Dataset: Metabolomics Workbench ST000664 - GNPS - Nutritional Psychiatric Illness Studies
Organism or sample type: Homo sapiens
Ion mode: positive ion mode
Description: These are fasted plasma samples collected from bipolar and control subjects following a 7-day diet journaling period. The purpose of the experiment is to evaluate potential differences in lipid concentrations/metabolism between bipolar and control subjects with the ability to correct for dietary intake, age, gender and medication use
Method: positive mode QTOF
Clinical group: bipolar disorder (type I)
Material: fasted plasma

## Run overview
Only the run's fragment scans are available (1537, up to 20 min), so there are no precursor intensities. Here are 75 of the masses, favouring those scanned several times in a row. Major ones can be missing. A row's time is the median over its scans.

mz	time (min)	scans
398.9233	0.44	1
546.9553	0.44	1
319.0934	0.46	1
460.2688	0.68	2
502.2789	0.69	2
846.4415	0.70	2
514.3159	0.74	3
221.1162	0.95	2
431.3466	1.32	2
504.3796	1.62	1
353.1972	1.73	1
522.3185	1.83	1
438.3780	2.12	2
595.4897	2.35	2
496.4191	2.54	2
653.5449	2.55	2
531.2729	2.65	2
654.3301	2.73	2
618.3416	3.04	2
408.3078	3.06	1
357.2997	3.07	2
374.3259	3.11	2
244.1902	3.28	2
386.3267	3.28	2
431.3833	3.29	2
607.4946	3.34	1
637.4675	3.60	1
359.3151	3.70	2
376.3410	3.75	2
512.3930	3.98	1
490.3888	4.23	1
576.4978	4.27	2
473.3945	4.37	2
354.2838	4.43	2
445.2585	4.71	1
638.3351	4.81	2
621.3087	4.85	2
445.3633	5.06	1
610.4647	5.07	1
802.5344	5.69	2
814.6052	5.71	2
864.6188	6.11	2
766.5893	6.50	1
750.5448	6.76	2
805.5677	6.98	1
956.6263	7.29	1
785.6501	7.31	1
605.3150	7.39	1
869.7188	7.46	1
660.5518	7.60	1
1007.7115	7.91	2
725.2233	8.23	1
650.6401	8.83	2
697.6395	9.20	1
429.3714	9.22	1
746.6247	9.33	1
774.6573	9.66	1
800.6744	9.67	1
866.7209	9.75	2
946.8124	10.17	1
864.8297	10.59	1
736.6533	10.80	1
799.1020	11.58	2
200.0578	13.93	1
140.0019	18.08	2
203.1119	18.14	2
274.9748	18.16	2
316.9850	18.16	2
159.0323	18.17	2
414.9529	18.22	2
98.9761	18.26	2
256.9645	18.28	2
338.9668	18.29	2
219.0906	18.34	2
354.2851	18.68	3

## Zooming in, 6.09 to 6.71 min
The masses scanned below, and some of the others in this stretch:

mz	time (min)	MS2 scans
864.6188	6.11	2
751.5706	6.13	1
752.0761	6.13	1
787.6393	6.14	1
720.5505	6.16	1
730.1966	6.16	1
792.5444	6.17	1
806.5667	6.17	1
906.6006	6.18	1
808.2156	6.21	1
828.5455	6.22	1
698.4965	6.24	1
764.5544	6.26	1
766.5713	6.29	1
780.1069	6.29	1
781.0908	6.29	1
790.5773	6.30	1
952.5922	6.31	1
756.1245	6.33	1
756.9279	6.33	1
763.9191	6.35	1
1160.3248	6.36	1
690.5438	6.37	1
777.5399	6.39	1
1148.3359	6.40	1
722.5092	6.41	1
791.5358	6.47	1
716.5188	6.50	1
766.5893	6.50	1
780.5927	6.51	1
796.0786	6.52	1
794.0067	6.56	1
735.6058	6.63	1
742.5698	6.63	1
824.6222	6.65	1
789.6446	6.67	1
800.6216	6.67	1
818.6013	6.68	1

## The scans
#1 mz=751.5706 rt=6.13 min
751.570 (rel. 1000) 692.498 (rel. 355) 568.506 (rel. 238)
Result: [M+Na]+ of SM 36:2;O2, C41H81N2O6P. Confidence 0.97.
Annotated peaks:
  692.498 = C38H72NNaO6P+
  751.570 = C41H81N2NaO6P+ precursor

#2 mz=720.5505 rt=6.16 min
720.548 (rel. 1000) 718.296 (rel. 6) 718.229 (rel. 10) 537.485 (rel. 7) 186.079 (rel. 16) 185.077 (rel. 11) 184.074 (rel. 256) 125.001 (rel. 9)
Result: [M+H]+ of PC 31:0, C39H78NO8P (rule-based lipid annotation).
Annotated peaks:
  184.074 = C5H15NO4P+
  720.548 = C39H79NO8P+ precursor

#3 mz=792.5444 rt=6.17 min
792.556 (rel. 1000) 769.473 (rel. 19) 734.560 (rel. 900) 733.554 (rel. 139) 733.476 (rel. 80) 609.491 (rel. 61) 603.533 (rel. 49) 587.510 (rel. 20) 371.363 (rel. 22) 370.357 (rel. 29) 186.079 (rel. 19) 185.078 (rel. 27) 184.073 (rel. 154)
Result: Ion formula probably C43H80NNaO8P+.

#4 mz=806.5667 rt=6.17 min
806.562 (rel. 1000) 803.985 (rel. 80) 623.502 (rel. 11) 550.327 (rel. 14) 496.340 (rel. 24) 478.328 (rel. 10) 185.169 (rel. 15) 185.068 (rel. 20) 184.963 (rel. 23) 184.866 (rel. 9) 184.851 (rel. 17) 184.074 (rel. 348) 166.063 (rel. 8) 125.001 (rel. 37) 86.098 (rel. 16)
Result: phosphatidylcholine; PC 38:6; C46H80NO8P; [M+H]+.
Annotated peaks:
  125.001 = C2H6O4P+
  184.074 = C5H15NO4P+
  496.340 = C24H51NO7P+
  806.562 = C46H81NO8P+ precursor

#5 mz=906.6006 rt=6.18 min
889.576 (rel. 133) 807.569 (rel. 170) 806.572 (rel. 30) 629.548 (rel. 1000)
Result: Level 3: PI 38:3 | C47H85O13P | [M+NH4]+.

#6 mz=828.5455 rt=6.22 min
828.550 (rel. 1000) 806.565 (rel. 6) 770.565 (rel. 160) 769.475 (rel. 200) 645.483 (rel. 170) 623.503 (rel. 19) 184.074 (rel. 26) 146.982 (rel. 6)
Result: Elutes with scan 4, and the two masses fit one molecule, C46H80NO8P, as [M+H]+ there and [M+Na]+ here. The ion is then C46H80NNaO8P+.
Annotated peaks:
  769.475 = C43H71NaO8P+
  828.550 = C46H80NNaO8P+ precursor

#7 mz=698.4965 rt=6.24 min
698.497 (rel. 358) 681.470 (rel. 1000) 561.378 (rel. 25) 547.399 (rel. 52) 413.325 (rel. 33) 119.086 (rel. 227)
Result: Ion formula probably C42H68NO7+. Confidence 0.58.
Candidates for C42H64O7 [M+NH4]+, with the chance of each:
  CCCCCCCCCCCCCCCCCC(=O)OCC(O)C1OC(c2ccc(C)c(C)c2)OC2COC(c3ccc(C)c(C)c3)OC21: 0.14
  other: 0.86
Annotated peaks:
  119.086 = C9H11+
  547.399 = C33H55O6+
  681.470 = C42H65O7+
  698.497 = C42H68NO7+ precursor

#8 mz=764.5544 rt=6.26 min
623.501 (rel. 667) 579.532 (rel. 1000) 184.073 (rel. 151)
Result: Ion formula probably C44H79NO7P+. This scan alone may not settle the call.

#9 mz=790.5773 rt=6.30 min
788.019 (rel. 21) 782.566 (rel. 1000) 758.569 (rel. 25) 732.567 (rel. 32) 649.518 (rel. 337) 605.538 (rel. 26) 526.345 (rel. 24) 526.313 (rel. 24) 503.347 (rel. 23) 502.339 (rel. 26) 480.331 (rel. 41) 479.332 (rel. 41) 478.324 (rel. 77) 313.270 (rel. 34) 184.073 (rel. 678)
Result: Ion formula probably C46H81NO7P+. Confidence 0.80.
Annotated peaks:
  184.073 = C5H15NO4P+
  479.332 = C28H48O4P+

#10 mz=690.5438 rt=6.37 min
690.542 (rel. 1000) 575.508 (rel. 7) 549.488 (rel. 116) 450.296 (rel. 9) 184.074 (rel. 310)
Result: Level 3: PC O-30:1 | C38H76NO7P | [M+H]+.
Annotated peaks:
  184.074 = C5H15NO4P+
  549.488 = C35H65O4+
  690.542 = C38H77NO7P+ precursor

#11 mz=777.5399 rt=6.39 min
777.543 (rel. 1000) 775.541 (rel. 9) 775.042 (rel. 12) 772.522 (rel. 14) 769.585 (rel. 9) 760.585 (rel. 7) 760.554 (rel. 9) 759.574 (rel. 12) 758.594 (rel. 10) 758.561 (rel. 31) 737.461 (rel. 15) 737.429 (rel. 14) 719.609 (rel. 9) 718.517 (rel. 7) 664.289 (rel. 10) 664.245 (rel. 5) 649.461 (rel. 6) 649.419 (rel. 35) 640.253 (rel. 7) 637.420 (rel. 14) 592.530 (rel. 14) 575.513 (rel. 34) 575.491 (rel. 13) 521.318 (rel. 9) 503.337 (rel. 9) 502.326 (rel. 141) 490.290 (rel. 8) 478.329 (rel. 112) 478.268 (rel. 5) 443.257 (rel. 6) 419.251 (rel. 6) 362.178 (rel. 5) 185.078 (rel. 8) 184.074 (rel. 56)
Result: Ion formula probably C40H78N2O10P+. This scan alone may not settle the call. Confidence 0.61.
Annotated peaks:
  184.074 = C5H15NO4P+
  443.257 = C23H40O6P+
  478.329 = C24H49NO6P+
  592.530 = C37H70NO4+
  637.420 = C31H62N2O9P+
  649.419 = C32H62N2O9P+

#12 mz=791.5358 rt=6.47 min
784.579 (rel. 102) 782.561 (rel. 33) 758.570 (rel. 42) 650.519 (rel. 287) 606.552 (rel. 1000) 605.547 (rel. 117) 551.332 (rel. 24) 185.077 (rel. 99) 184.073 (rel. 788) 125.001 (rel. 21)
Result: Ion formula probably C45H77NO8P+. What was isolated is the M+1 isotope of that ion. Confidence 0.59.

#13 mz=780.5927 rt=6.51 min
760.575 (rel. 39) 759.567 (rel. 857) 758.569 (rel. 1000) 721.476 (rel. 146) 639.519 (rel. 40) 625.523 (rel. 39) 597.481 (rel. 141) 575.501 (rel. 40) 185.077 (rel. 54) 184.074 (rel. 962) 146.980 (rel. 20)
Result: Ion formula probably C42H84N3NaO6P+. Another ion of the same compound would help confirm this.

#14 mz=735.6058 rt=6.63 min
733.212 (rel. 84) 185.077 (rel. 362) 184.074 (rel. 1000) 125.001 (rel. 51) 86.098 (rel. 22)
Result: A weak lead: SM 35:0;O3, C40H83N2O7P, [M+H]+. Confidence 0.60.
Annotated peaks:
  125.001 = C2H6O4P+
  184.074 = C5H15NO4P+

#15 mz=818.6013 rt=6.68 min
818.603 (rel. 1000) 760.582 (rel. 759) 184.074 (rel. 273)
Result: A weak lead: PC O-40:7, C48H84NO7P, [M+H]+. Confidence 0.70.
Annotated peaks:
  184.074 = C5H15NO4P+
  760.582 = C46H81O6P+•
  818.603 = C48H85NO7P+ precursor

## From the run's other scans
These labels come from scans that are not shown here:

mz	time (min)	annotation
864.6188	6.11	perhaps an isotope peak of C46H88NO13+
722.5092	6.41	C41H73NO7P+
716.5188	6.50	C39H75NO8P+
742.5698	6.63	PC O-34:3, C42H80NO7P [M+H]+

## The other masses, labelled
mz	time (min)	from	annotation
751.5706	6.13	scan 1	SM 36:2;O2, C41H81N2O6P [M+Na]+
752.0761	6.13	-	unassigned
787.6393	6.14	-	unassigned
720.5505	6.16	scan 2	PC 31:0, C39H78NO8P [M+H]+
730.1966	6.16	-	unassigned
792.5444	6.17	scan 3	tentatively C43H80NNaO8P+
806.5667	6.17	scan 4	PC 38:6, C46H80NO8P [M+H]+
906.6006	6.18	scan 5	PI 38:3, C47H85O13P [M+NH4]+
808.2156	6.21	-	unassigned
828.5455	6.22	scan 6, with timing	probably [M+Na]+ of the molecule that gives 806.5667 (PC 38:6)
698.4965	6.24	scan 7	tentatively C42H68NO7+
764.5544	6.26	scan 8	tentatively C44H79NO7P+
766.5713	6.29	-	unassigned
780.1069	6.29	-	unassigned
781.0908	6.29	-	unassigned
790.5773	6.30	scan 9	tentatively C46H81NO7P+
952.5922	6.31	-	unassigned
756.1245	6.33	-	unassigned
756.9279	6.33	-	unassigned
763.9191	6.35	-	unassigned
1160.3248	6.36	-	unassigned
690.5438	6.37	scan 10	PC O-30:1, C38H76NO7P [M+H]+
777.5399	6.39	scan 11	tentatively C40H78N2O10P+
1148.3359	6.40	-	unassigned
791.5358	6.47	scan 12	perhaps an isotope peak of C45H77NO8P+
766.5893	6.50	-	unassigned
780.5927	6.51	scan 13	tentatively C42H84N3NaO6P+
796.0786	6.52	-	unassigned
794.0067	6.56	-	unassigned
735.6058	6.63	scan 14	tentatively SM 35:0;O3, C40H83N2O7P [M+H]+
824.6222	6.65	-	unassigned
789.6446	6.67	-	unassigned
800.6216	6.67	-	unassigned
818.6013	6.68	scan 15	tentatively PC O-40:7, C48H84NO7P [M+H]+

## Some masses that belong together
- At 6.17 min, 2 masses probably come from one molecule, PC 38:6 (C46H80NO8P): 806.5667 [M+H]+ and 828.5455 [M+Na]+.